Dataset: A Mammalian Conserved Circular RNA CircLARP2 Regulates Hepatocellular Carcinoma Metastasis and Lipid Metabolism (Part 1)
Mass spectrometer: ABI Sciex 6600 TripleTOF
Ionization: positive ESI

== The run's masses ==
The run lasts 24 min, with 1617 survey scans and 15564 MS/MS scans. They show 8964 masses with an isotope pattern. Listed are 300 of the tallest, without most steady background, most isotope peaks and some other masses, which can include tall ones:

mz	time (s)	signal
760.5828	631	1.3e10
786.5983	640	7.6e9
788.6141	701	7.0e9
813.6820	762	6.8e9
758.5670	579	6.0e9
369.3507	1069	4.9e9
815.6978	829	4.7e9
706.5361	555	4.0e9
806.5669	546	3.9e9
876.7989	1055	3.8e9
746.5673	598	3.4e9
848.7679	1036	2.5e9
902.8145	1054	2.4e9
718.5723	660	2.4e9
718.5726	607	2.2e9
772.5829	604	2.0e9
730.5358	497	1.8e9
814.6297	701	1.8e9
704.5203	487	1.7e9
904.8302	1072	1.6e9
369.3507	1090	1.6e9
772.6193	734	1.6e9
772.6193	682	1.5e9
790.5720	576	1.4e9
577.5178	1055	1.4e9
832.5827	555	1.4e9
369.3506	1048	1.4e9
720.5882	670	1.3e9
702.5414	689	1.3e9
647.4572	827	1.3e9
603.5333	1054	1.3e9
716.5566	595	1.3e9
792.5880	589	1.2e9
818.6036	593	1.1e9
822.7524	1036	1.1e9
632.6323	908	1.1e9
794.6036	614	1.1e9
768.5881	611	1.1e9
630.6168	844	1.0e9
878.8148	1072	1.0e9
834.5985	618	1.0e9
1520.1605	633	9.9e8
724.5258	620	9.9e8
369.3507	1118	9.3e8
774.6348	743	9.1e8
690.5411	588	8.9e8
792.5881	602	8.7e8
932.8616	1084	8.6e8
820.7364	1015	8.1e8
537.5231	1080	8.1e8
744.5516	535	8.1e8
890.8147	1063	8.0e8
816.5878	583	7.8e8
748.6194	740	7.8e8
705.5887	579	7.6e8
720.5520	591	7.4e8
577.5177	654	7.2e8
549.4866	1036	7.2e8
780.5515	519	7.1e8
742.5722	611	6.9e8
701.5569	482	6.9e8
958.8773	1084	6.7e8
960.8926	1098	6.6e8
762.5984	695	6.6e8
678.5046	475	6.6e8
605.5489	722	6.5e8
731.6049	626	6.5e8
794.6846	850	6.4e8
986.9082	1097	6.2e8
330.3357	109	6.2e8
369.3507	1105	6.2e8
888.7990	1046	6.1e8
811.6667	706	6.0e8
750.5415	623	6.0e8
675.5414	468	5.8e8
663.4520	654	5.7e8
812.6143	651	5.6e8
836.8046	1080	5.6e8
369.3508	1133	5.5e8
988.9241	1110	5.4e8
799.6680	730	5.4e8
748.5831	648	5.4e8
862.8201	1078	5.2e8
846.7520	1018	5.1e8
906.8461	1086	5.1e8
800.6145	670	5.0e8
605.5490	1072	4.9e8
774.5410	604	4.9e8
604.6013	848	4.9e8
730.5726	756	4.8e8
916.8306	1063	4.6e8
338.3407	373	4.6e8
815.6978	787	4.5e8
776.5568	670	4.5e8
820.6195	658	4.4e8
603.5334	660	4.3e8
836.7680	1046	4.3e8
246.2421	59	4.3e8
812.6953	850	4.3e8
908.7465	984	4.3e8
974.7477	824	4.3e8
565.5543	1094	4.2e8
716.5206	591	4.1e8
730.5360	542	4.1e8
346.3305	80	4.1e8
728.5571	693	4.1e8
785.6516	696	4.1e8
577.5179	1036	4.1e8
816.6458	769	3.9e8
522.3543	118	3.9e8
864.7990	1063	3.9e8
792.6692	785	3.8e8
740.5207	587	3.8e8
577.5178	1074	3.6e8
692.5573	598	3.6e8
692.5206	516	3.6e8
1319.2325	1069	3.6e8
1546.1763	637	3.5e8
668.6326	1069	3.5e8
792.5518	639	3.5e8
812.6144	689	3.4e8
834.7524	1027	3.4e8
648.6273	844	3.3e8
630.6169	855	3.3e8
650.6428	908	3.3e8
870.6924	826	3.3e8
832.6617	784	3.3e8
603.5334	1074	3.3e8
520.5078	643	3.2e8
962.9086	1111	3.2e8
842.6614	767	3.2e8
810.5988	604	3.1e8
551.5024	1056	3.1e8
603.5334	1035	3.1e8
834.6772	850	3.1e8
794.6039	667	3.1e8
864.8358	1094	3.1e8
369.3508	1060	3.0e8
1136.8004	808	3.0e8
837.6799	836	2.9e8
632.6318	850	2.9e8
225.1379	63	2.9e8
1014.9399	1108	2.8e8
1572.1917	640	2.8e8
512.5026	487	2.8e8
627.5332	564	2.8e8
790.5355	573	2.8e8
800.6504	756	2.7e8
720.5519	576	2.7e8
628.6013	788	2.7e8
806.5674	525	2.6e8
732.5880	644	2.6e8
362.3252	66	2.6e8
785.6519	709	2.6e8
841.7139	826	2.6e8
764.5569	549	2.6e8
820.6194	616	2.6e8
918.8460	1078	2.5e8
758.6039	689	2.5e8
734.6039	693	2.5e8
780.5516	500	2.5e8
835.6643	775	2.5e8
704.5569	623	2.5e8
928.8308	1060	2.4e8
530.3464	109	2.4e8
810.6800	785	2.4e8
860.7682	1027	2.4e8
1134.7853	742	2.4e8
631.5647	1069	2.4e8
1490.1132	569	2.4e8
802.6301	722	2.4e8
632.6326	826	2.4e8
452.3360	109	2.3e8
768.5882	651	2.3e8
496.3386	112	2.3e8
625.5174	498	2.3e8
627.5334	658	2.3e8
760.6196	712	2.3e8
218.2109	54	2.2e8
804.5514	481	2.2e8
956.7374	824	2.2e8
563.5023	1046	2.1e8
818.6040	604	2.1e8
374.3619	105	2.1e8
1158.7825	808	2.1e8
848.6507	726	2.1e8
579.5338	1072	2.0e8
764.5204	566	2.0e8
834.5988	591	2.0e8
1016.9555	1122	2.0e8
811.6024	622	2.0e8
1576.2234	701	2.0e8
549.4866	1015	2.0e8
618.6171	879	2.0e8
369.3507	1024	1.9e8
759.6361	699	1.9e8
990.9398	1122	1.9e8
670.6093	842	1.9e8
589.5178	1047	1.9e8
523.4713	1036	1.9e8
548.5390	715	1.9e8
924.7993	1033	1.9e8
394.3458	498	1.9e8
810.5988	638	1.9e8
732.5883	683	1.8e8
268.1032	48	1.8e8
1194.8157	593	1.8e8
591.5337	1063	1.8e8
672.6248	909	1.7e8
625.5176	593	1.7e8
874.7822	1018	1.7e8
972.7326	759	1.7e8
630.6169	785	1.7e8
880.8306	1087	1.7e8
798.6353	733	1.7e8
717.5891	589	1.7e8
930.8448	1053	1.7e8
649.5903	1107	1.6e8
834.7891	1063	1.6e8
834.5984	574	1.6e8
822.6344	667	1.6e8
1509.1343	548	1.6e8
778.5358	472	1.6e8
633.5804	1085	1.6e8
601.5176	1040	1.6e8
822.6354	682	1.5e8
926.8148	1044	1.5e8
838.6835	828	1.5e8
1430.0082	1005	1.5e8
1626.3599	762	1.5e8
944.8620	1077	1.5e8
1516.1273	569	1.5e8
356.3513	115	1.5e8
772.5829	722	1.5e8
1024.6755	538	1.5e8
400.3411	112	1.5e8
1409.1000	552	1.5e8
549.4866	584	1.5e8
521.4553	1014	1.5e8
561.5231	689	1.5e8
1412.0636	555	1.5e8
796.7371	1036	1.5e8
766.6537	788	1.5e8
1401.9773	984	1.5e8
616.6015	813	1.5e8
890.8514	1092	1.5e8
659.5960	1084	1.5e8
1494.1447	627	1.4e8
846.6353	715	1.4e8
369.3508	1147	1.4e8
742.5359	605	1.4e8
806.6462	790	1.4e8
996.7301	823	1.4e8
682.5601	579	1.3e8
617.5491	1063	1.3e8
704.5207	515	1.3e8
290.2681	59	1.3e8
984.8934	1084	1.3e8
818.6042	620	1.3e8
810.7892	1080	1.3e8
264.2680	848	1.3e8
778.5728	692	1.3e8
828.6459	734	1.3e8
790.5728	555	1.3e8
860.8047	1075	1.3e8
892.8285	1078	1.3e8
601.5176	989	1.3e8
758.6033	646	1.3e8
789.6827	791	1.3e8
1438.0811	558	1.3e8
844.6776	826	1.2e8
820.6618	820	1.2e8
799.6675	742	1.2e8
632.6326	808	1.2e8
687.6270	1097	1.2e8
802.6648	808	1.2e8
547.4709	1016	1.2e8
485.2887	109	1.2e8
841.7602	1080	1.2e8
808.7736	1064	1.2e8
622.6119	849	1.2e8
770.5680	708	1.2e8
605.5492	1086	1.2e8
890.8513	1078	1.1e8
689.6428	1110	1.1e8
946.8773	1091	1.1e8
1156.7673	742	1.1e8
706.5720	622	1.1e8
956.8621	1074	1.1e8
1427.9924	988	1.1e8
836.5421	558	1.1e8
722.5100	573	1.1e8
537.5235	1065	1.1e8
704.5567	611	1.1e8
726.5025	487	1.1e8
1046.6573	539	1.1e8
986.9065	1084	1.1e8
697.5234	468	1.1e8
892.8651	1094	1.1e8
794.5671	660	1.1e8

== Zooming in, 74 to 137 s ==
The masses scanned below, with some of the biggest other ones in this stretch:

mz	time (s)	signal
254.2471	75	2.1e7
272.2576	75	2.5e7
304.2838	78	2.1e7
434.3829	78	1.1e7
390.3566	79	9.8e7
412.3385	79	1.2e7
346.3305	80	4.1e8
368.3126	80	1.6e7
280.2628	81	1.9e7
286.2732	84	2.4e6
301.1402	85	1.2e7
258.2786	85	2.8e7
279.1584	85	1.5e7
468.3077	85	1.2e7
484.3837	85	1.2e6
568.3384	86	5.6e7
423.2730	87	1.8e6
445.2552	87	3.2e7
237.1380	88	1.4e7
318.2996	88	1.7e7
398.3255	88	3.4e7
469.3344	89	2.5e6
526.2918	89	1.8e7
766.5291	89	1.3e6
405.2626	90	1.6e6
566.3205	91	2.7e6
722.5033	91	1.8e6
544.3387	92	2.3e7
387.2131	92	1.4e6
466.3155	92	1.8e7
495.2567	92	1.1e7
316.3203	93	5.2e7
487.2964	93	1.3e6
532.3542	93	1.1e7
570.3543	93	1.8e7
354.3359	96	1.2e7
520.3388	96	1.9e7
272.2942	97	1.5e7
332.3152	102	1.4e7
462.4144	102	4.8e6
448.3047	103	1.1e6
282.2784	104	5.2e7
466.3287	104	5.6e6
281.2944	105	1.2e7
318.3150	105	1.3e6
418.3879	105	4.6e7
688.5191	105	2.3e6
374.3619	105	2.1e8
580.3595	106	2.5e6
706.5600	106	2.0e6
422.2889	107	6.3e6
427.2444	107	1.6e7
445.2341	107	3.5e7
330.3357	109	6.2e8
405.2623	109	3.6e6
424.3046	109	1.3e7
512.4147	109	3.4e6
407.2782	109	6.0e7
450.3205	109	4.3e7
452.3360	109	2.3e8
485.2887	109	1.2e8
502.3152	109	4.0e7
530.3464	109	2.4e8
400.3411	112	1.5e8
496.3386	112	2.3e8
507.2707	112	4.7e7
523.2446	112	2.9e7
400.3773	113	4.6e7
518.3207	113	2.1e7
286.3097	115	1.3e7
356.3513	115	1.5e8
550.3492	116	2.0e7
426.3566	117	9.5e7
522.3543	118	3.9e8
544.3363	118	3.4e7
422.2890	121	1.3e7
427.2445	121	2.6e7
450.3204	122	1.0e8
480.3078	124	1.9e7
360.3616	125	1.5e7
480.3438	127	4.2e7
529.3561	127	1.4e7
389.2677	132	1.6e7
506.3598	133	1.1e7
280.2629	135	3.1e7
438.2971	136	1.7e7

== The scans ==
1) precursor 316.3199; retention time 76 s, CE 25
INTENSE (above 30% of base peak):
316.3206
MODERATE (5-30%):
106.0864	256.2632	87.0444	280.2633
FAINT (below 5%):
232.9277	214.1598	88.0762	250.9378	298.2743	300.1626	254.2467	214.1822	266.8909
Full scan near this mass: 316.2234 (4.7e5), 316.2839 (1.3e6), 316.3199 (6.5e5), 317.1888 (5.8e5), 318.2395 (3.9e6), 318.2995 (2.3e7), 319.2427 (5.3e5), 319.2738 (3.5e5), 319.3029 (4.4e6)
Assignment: Tentative composition C19H42NO2+. Estimated probability 0.77. The spectrum may be mixed.
Fragment ions: 87.0444 C4H7O2+; 256.2632 C16H34NO+ (C3H8O lost); 316.3206 C19H42NO2+ (precursor)

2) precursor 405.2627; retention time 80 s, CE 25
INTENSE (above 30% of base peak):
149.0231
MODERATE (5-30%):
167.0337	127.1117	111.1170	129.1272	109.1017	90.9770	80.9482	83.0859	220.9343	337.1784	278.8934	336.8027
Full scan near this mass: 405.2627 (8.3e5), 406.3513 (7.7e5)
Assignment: Composition C24H37O5+; not identified further. This scan alone may not settle the call. Estimated probability 0.97.
Fragment ions: 83.0859 C6H11+; 109.1017 C8H13+; 111.1170 C8H15+; 127.1117 C8H15O+; 129.1272 C8H17O+; 149.0231 C8H5O3+; 167.0337 C8H7O4+

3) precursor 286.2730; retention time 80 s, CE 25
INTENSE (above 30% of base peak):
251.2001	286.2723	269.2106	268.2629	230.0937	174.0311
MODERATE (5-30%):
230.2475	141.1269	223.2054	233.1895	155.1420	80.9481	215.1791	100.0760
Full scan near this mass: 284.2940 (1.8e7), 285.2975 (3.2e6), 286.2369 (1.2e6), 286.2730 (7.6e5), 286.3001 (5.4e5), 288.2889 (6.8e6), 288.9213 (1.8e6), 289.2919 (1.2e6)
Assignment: Composition C17H36NO2+; not identified further. This scan alone may not settle the call. The spectrum may be mixed.

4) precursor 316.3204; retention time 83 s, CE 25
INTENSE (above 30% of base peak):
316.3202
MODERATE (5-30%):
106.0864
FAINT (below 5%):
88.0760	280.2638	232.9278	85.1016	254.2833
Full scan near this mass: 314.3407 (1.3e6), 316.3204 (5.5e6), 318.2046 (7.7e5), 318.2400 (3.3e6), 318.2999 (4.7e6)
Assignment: Tentative composition C19H42NO2+. Estimated probability 0.77.
Fragment ions: 85.1016 C6H13+; 316.3202 C19H42NO2+ (precursor)

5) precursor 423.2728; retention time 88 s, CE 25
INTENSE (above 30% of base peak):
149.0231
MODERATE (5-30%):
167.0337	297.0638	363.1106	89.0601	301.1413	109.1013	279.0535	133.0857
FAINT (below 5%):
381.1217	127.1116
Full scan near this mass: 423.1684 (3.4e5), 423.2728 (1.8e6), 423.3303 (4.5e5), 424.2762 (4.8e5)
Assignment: Tentative composition C24H39O6+. Estimated probability 0.68.
Fragment ions: 109.1013 C8H13+; 127.1116 C8H15O+; 149.0231 C8H5O3+; 167.0337 C8H7O4+

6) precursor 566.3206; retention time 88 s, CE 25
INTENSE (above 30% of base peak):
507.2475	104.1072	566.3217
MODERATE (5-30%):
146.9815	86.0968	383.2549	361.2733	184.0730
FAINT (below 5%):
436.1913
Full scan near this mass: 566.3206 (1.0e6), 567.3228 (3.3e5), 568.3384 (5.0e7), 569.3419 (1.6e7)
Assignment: Probably LPC 20:4, C28H50NO7P, as [M+Na]+. Estimated probability 0.88.
Fragment ions: 86.0968 C5H12N+; 104.1072 C5H14NO+; 146.9815 C2H5NaO4P+; 361.2733 C23H37O3+; 507.2475 C25H41NaO7P+ (C3H9N lost); 566.3217 C28H50NNaO7P+ (precursor)

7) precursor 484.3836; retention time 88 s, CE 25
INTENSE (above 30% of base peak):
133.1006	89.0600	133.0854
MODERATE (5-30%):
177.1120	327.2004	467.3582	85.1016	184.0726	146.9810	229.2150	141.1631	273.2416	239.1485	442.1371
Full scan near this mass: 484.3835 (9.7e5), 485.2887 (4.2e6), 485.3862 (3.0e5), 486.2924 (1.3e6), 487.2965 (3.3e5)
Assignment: [M+NH4]+ of C24H50O8; a weak lead is CCCCCCCCCCOCCOCCOCCOCCOCCOCCOCCO or something close to it. Estimated probability 0.59.
Fragment ions: 85.1016 C6H13+; 89.0600 C4H9O2+; 133.0854 C6H13O3+; 133.1006 C10H13+; 141.1631 C10H21+; 177.1120 C8H17O4+; 239.1485 C10H23O6+; 467.3582 C24H51O8+ (NH3 lost)

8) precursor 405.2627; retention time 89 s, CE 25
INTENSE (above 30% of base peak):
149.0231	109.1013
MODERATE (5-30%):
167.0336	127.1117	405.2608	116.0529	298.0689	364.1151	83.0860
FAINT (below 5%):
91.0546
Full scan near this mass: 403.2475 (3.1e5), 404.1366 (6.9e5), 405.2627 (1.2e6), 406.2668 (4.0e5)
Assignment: Comes out with scan 5, and the two masses fit one molecule, C24H38O6, as [M+H]+ there and [M+H-H2O]+ here. The ion is then C24H37O5+.
Fragment ions: 83.0860 C6H11+; 91.0546 C7H7+; 109.1013 C8H13+; 127.1117 C8H15O+; 149.0231 C8H5O3+; 167.0336 C8H7O4+; 405.2608 C24H37O5+ (precursor)

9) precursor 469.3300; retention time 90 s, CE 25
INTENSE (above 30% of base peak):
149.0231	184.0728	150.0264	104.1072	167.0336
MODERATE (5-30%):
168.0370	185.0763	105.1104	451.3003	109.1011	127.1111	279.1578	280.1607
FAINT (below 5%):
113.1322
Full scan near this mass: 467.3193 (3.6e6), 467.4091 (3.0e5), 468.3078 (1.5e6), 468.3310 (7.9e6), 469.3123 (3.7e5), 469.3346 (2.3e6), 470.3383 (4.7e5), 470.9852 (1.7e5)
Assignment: Tentative composition C23H51NO4PS+. The selected precursor is its M+1 isotope peak. Estimated probability 0.60.

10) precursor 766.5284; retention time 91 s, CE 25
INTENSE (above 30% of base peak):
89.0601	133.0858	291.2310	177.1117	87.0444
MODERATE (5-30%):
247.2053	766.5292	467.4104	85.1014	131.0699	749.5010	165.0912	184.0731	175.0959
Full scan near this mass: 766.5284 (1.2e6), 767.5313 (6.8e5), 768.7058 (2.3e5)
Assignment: [M+NH4]+ of C39H72O13; a weak lead is CCCCCCCCCc1ccc(OCCOCCOCCOCCOCCOCCOCCOCCOCCOCCOCCOCCO)cc1 or something close to it. Estimated probability 0.52.
Fragment ions: 85.1014 C6H13+; 87.0444 C4H7O2+; 89.0601 C4H9O2+; 131.0699 C6H11O3+; 133.0858 C6H13O3+; 165.0912 C10H13O2+; 175.0959 C8H15O4+; 177.1117 C8H17O4+; 247.2053 C17H27O+; 467.4104 C29H55O4+; 766.5292 C39H76NO13+ (precursor)
Structure candidates for C39H72O13 [M+NH4]+, most likely first: CCCCCCCCCc1ccc(OCCOCCOCCOCCOCCOCCOCCOCCOCCOCCOCCOCCO)cc1: 33%; CCCCCCC(C)(C)c1ccc(OCCOCCOCCOCCOCCOCCOCCOCCOCCOCCOCCOCCO)cc1: 4%; not listed: 63%

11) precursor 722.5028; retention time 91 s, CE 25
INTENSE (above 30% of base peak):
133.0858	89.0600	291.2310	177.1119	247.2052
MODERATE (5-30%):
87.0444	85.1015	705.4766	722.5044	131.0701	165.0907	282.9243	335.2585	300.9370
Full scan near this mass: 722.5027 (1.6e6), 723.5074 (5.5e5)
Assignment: [M+NH4]+ of C37H68O12; a weak lead is CCCCCCCCCc1ccc(OCCOCCOCCOCCOCCOCCOCCOCCOCCOCCOCCO)cc1 or something close to it. Estimated probability 0.52.
Fragment ions: 85.1015 C6H13+; 87.0444 C4H7O2+; 89.0600 C4H9O2+; 131.0701 C6H11O3+; 133.0858 C6H13O3+; 165.0907 C10H13O2+; 177.1119 C8H17O4+; 247.2052 C17H27O+; 335.2585 C21H35O3+; 722.5044 C37H72NO12+ (precursor)
Structure candidates for C37H68O12 [M+NH4]+, most likely first: CCCCCCCCCc1ccc(OCCOCCOCCOCCOCCOCCOCCOCCOCCOCCOCCO)cc1: 37%; CCCCCCC(C)(C)c1ccc(OCCOCCOCCOCCOCCOCCOCCOCCOCCOCCOCCO)cc1: 11%; CCC(C)CCC(CC)c1ccc(OCCOCCOCCOCCOCCOCCOCCOCCOCCOCCOCCO)cc1: 6%; not listed: 46%

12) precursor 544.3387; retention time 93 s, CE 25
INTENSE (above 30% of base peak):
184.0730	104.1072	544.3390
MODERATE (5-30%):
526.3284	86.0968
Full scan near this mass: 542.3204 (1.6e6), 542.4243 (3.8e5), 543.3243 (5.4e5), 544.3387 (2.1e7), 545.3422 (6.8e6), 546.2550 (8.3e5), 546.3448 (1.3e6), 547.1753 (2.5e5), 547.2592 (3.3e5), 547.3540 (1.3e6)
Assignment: Comes out with scan 6, and together they fit one molecule, C28H50NO7P, as [M+Na]+ there and [M+H]+ here. Lipid: LPC 20:4 (C28H50NO7P, [M+H]+).
Fragment ions: 86.0968 C5H12N+; 104.1072 C5H14NO+; 184.0730 C5H15NO4P+; 526.3284 C28H49NO6P+ (H2O lost); 544.3390 C28H51NO7P+ (precursor)

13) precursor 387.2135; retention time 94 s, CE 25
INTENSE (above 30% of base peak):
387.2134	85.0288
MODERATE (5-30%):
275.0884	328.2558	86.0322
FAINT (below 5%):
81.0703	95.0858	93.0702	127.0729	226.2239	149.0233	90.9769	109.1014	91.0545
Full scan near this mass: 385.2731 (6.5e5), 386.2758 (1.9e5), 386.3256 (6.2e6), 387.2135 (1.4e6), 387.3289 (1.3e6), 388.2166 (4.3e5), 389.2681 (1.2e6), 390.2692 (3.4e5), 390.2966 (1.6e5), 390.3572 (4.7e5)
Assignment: Tentative composition C16H36O8P+. The call may need more than this one scan. Estimated probability 0.70.
Fragment ions: 81.0703 C6H9+; 85.0288 C4H5O2+; 91.0545 C7H7+; 93.0702 C7H9+; 95.0858 C7H11+; 109.1014 C8H13+; 149.0233 C8H5O3+; 275.0884 C8H20O8P+; 387.2134 C16H36O8P+ (precursor)
Structure candidates for C16H35O8P [M+H]+, most likely first: CCCCOCCOP(=O)(OCCOCCO)OCCOCCCC (in silico): 13%; not listed: 87%

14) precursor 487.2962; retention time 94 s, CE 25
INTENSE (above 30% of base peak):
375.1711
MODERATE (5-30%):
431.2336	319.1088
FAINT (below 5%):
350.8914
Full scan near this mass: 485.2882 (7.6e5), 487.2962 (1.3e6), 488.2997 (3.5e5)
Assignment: [M+H]+ of C29H43O4P; best candidate, uncertain: CC(C)(C)c1cc2c(c(C(C)(C)C)c1)OP(=O)(O)Oc1c(cc(C(C)(C)C)cc1C(C)(C)C)C2. Estimated probability 0.53.
Fragment ions: 319.1088 C17H20O4P+; 375.1711 C21H28O4P+; 431.2336 C25H36O4P+ (C4H8 lost)
Structure candidates for C29H43O4P [M+H]+, most likely first: CC(C)(C)c1cc2c(c(C(C)(C)C)c1)OP(=O)(O)Oc1c(cc(C(C)(C)C)cc1C(C)(C)C)C2: 53%; CC(C)(C)c1ccc2c(C(C)(C)C)c1Cc1c(C(C)(C)C)ccc(c1C(C)(C)C)OP(=O)(O)O2: 4%; COP1(=O)Oc2c(cc(C(C)(C)C)cc2C(C)(C)C)-c2cc(C(C)(C)C)cc(C(C)(C)C)c2O1: 4%; CC(C)(C)c1cc2c(c(C(C)(C)C)c1)Cc1c(cc(C(C)(C)C)cc1C(C)(C)C)OP(=O)(O)O2: 4%; not listed: 35%

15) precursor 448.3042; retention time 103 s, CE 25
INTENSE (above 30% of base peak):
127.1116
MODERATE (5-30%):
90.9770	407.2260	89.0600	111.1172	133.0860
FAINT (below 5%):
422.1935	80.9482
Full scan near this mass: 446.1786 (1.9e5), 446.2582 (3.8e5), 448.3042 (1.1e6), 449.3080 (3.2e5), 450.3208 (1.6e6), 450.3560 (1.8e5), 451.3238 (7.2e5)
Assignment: Tentative composition C26H42NO5+. Estimated probability 0.59.
Fragment ions: 111.1172 C8H15+; 127.1116 C8H15O+

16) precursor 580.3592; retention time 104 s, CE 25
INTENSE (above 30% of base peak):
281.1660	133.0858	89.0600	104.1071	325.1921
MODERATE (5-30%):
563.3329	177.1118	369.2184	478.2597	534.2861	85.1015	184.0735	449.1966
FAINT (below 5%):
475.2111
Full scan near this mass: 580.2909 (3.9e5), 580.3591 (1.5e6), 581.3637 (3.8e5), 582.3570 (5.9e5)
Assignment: Tentative composition C29H55ClNO8+. Estimated probability 0.79.
Fragment ions: 85.1015 C6H13+; 281.1660 C17H26ClO+

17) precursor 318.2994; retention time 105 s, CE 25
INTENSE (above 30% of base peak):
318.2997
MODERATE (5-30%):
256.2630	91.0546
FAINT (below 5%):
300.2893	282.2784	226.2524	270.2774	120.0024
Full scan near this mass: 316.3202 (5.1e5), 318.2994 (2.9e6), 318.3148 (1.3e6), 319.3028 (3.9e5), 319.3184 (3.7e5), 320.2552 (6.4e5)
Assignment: Ion C18H40NO3+, likely [M+H]+ of C18H39NO3; structure open. Estimated probability 0.96.
Fragment ions: 91.0546 C7H7+; 226.2524 C15H32N+ (C3H8O3 lost); 256.2630 C16H34NO+ (C2H6O2 lost); 300.2893 C18H38NO2+ (H2O lost); 318.2997 C18H40NO3+ (precursor)

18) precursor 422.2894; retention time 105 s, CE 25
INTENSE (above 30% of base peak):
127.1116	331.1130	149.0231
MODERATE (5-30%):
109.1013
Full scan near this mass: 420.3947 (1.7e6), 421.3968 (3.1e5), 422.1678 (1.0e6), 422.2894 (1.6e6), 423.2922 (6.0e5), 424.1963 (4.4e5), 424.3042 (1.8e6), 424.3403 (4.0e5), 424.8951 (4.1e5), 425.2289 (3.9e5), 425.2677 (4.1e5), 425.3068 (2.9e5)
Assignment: Ion C24H40NO5+, likely [M+NH4]+ of C24H36O5; structure open. This ion alone may not settle the call. Estimated probability 0.90.
Fragment ions: 109.1013 C8H13+; 127.1116 C8H15O+; 149.0231 C8H5O3+

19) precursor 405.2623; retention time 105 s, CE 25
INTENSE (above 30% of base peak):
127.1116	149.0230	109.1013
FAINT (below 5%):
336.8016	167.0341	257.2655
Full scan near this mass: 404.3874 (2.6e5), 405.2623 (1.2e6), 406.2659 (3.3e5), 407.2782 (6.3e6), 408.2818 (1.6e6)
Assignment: Appears at about the same time as scan 18, and the two masses fit one molecule, C24H36O5, as [M+NH4]+ there and [M+H]+ here. That would make the ion C24H37O5+.
Fragment ions: 109.1013 C8H13+; 127.1116 C8H15O+; 149.0230 C8H5O3+; 167.0341 C8H7O4+

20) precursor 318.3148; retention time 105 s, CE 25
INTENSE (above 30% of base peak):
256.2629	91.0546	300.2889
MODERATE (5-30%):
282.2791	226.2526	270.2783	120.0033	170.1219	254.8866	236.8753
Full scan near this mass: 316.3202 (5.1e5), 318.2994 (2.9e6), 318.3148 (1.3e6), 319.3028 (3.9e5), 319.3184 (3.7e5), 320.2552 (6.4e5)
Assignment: Tentative composition C22H40N+. This ion alone may not settle the call. The spectrum may be mixed.

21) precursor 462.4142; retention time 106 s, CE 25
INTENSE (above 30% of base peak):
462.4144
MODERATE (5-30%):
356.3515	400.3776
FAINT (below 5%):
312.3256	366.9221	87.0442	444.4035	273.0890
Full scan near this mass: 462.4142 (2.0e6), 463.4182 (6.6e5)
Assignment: Ion C26H56NO5+, likely [M+H]+ of C26H55NO5; structure open. Estimated probability 0.83.
Fragment ions: 87.0442 C4H7O2+; 312.3256 C20H42NO+; 356.3515 C22H46NO2+; 400.3776 C24H50NO3+ (C2H6O2 lost); 462.4144 C26H56NO5+ (precursor)
Structure candidates for C26H55NO5 [M+H]+, most likely first: CCCCCCCCCCCCCCCCN(CCOCCO)CCOCCOCCO (in silico): 22%; not listed: 78%

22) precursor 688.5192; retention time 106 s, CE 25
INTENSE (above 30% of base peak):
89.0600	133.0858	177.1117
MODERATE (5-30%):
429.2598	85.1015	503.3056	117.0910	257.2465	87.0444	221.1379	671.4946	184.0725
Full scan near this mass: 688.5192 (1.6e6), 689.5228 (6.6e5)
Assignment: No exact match. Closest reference: Polidocanol, CCCCCCCCCCCCOCCOCCOCCOCCOCCOCCOCCOCCOCCO ([M+NH4]+ 600.4681), shifted by +88.0524 (+C4H8O2). Likely C34H70O12, observed as [M+NH4]+. The link is tentative.
Fragment ions: 85.1015 C6H13+; 87.0444 C4H7O2+; 89.0600 C4H9O2+; 117.0910 C6H13O2+; 133.0858 C6H13O3+; 177.1117 C8H17O4+; 221.1379 C10H21O5+; 503.3056 C22H47O12+; 671.4946 C34H71O12+ (NH3 lost)

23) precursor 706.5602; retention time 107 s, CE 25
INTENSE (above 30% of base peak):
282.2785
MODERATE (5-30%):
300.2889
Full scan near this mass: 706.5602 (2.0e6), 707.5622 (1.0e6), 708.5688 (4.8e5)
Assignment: Candidate ion formulas, none certain: C42H76NO7+, score 0.75. If right, neutral C42H75NO7, [M+H]+.

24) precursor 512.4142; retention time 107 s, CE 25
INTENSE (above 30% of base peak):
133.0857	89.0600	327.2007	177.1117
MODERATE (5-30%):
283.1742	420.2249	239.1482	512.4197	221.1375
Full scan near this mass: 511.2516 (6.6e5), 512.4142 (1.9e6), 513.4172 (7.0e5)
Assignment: Ion C26H58NO8+, likely [M+NH4]+ of C26H54O8; structure open. Estimated probability 0.95.
Fragment ions: 89.0600 C4H9O2+; 133.0857 C6H13O3+; 177.1117 C8H17O4+; 221.1375 C10H21O5+; 239.1482 C10H23O6+; 327.2007 C14H31O8+; 512.4197 C26H58NO8+ (precursor)

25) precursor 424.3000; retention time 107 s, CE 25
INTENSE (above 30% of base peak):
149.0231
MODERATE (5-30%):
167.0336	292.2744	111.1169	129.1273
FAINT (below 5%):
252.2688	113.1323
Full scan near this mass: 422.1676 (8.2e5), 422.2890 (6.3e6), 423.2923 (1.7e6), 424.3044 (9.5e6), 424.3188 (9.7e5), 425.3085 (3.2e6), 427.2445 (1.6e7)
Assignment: Candidate ion formulas, none certain: C21H47NO3PS+, score 0.20. Small ions: 149.0231 C8H5O3+, 129.1273 C8H17O+, 111.1169 C8H15+. Possible markers: 149.0231 (phthalate).

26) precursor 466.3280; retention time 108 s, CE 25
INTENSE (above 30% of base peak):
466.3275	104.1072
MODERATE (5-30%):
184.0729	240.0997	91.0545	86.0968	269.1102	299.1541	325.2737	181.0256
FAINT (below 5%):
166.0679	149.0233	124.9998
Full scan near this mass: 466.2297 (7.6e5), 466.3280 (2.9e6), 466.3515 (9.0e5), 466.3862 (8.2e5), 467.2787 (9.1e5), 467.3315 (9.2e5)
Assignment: Ion C23H49NO6P+, likely [M+H]+ of C23H48NO6P; structure open. Estimated probability 0.98.
Fragment ions: 86.0968 C5H12N+; 91.0545 C7H7+; 104.1072 C5H14NO+; 124.9998 C2H6O4P+; 149.0233 C8H5O3+; 181.0256 C5H10O5P+; 184.0729 C5H15NO4P+; 240.0997 C8H19NO5P+; 325.2737 C20H37O3+; 466.3275 C23H49NO6P+ (precursor)

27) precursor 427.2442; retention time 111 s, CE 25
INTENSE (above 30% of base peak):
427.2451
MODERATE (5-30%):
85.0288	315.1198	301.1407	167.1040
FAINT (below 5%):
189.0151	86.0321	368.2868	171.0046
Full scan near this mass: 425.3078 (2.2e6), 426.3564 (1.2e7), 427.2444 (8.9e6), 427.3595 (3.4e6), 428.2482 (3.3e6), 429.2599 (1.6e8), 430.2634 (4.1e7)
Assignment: Appears at about the same time as scan 18, and together they fit one molecule, C24H36O5, as [M+NH4]+ there and [M+Na]+ here. So this ion is probably C24H36NaO5+.
Fragment ions: 85.0288 C4H5O2+; 167.1040 C8H16NaO2+; 189.0151 C8H6NaO4+; 301.1407 C16H22NaO4+; 315.1198 C16H20NaO5+; 427.2451 C24H36NaO5+ (precursor)
Structure candidates for C24H36O5 [M+Na]+, most likely first: 2-O-octanoyl 1-O-octyl benzene-1,2-dicarboxylate, CCCCCCCCOC(=O)c1ccccc1C(=O)OC(=O)CCCCCCC: 35%; CCCCC(CC)COC(=O)c1ccccc1C(=O)OCC(CC)CCC(C)=O (in silico): 4%; not listed: 61%

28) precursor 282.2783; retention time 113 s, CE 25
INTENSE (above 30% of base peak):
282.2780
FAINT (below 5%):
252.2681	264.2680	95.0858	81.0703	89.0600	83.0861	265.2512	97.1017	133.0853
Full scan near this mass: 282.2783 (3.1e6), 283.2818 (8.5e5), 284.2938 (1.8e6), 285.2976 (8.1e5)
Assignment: Composition C18H36NO+; not identified further. Possibly formed in the source. Estimated probability 1.00.
Fragment ions: 81.0703 C6H9+; 83.0861 C6H11+; 95.0858 C7H11+; 97.1017 C7H13+; 252.2681 C17H34N+ (CH2O lost); 264.2680 C18H34N+ (H2O lost); 282.2780 C18H36NO+ (precursor)

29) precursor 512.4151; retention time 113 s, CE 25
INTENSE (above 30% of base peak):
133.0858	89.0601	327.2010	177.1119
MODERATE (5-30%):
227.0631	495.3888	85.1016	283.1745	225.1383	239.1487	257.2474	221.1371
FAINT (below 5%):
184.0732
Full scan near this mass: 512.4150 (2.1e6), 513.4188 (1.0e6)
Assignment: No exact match. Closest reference: Polidocanol, CCCCCCCCCCCCOCCOCCOCCOCCOCCOCCOCCOCCOCCO ([M+NH4]+ 600.4681), shifted by -88.0524 (-C4H8O2). Formula C26H54O8, [M+NH4]+. Treat the relationship as a lead only.
Fragment ions: 85.1016 C6H13+; 89.0601 C4H9O2+; 133.0858 C6H13O3+; 177.1119 C8H17O4+; 239.1487 C10H23O6+; 257.2474 C16H33O2+; 283.1745 C12H27O7+; 327.2010 C14H31O8+; 495.3888 C26H55O8+ (NH3 lost)

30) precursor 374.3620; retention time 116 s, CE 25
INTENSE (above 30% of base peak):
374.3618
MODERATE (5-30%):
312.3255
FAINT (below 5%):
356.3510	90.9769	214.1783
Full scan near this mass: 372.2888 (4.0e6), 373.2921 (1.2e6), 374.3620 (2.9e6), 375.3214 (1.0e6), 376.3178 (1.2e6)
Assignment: Composition C22H48NO3+; not identified further. Estimated probability 0.96.
Fragment ions: 312.3255 C20H42NO+ (C2H6O2 lost); 374.3618 C22H48NO3+ (precursor)

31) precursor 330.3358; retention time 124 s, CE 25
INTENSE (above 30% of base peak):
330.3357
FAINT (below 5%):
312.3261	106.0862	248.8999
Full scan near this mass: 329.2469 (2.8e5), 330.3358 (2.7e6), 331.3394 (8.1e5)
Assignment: Composition C20H44NO2+; not identified further. Estimated probability 0.99.
Fragment ions: 106.0862 C4H12NO2+; 312.3261 C20H42NO+ (H2O lost); 330.3357 C20H44NO2+ (precursor)

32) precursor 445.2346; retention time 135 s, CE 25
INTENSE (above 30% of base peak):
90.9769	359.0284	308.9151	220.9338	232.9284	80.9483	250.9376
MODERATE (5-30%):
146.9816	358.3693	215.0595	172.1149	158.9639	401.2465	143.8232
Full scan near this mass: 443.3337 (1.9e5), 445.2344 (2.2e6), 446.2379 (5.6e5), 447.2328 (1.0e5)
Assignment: Composition C24H38KO5+; not identified further. This ion alone may not settle the call.

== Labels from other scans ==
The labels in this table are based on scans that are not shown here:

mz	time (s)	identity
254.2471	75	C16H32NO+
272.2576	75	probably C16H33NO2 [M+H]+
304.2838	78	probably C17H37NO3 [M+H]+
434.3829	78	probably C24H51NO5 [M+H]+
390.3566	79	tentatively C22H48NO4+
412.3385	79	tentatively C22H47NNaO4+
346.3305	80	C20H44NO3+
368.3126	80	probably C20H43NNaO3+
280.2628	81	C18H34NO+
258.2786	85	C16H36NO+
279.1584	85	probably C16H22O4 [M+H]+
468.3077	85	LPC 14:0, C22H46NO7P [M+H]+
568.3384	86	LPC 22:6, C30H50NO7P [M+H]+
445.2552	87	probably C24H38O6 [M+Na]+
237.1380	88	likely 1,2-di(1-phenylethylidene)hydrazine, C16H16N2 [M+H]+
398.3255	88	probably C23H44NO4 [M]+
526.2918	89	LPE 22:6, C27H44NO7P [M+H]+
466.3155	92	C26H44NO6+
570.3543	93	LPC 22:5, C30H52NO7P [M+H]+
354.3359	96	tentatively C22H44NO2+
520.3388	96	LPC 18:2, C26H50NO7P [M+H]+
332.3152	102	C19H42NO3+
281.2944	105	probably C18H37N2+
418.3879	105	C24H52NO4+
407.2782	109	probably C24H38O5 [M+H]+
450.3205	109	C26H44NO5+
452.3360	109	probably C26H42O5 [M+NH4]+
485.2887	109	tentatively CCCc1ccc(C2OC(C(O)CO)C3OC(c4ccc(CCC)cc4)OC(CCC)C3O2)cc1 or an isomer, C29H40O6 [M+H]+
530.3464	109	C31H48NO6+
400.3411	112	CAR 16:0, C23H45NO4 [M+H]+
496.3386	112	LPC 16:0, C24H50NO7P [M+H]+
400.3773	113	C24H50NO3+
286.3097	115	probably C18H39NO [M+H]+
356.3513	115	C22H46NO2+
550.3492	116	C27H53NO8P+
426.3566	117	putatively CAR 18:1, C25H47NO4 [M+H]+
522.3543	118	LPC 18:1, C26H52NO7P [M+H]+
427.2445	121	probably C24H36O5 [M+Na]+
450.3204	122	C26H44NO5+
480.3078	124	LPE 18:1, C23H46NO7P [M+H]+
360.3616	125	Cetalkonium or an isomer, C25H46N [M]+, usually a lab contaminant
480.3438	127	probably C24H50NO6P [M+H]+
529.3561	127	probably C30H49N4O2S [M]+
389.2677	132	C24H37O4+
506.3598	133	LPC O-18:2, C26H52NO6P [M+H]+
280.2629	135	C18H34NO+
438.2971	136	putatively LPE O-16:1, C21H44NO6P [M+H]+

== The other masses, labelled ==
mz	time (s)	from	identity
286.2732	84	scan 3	probably C17H36NO2+ (the spectrum may be mixed)
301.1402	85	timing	probably [M+Na]+ of the molecule that gives 279.1584 (C16H22O4)
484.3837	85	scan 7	tentatively CCCCCCCCCCOCCOCCOCCOCCOCCOCCOCCO or an isomer, C24H50O8 [M+NH4]+, usually a lab contaminant
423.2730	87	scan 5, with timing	probably [M+H]+ of the molecule that gives 445.2552 (C24H38O6)
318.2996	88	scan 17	probably C18H39NO3 [M+H]+
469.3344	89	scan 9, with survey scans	probably an isotope peak of 468.3313
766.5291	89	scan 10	tentatively CCCCCCCCCc1ccc(OCCOCCOCCOCCOCCOCCOCCOCCOCCOCCOCCOCCO)cc1 or an isomer, C39H72O13 [M+NH4]+, usually a lab contaminant
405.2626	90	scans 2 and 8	probably C24H37O5+
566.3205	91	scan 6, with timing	probably [M+Na]+ of the molecule that gives 544.3387 (LPC 20:4)
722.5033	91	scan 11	tentatively CCCCCCCCCc1ccc(OCCOCCOCCOCCOCCOCCOCCOCCOCCOCCOCCO)cc1 or an isomer, C37H68O12 [M+NH4]+, usually a lab contaminant
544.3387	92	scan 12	LPC 20:4, C28H50NO7P [M+H]+
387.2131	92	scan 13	tentatively C16H36O8P+
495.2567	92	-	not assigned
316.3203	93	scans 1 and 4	tentatively C19H42NO2+ (the spectrum may be mixed)
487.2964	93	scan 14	tentatively CC(C)(C)c1cc2c(c(C(C)(C)C)c1)OP(=O)(O)Oc1c(cc(C(C)(C)C)cc1C(C)(C)C)C2, C29H43O4P [M+H]+, usually a lab contaminant
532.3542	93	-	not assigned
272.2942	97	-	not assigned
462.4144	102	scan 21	probably C26H55NO5 [M+H]+
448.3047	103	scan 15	tentatively C26H42NO5+
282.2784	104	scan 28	C18H36NO+
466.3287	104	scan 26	probably C23H48NO6P [M+H]+
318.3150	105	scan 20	tentatively C22H40N+ (the spectrum may be mixed)
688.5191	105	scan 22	probably C34H70O12 [M+NH4]+
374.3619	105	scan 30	C22H48NO3+
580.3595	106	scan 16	tentatively C29H55ClNO8+
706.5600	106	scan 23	not assigned
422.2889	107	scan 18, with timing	probably [M+NH4]+ of the molecule that gives 427.2444 (C24H36O5)
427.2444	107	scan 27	probably C24H36O5 [M+Na]+
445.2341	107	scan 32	probably C24H38KO5+
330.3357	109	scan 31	C20H44NO2+
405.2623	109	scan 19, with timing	probably [M+H]+ of the molecule that gives 427.2444 (C24H36O5)
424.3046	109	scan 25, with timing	probably [M+NH4]+ of the molecule that gives 407.2782 (C24H38O5)
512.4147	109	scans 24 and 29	probably C26H54O8 [M+NH4]+
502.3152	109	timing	probably [M+NH4]+ of the molecule that gives 485.2887 (C29H40O6)
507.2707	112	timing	probably [M+Na]+ of the molecule that gives 485.2887 (C29H40O6)
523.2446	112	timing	probably [M+K]+ of the molecule that gives 485.2887 (C29H40O6)
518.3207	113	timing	probably [M+Na]+ of the molecule that gives 496.3386 (LPC 16:0)
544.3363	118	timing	probably [M+Na]+ of the molecule that gives 522.3543 (LPC 18:1)
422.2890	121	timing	probably [M+NH4]+ of the molecule that gives 427.2445 (C24H36O5)

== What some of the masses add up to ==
- At 85 s, 2 masses probably come from one molecule, C16H22O4: 279.1584 [M+H]+ and 301.1402 [M+Na]+.
- At 87 s, 2 masses probably come from one molecule, C24H38O6: 445.2552 [M+Na]+ and 423.2730 [M+H]+.
- At 92 s, 2 masses probably come from one molecule, LPC 20:4 (C28H50NO7P): 544.3387 [M+H]+ and 566.3205 [M+Na]+.
- At 107 s, 3 masses probably come from one molecule, C24H36O5: 427.2444 [M+Na]+, 405.2623 [M+H]+ and 422.2889 [M+NH4]+.
- At 109 s, 4 masses probably come from one molecule, tentatively CCCc1ccc(C2OC(C(O)CO)C3OC(c4ccc(CCC)cc4)OC(CCC)C3O2)cc1 or an isomer (C29H40O6): 485.2887 [M+H]+, 507.2707 [M+Na]+, 502.3152 [M+NH4]+ and 523.2446 [M+K]+.
- At 109 s, 2 masses probably come from one molecule, C24H38O5: 407.2782 [M+H]+ and 424.3046 [M+NH4]+.
- At 112 s, 2 masses probably come from one molecule, LPC 16:0 (C24H50NO7P): 496.3386 [M+H]+ and 518.3207 [M+Na]+.
- At 118 s, 2 masses probably come from one molecule, LPC 18:1 (C26H52NO7P): 522.3543 [M+H]+ and 544.3363 [M+Na]+.
- At 121 s, 2 masses probably come from one molecule, C24H36O5: 427.2445 [M+Na]+ and 422.2890 [M+NH4]+.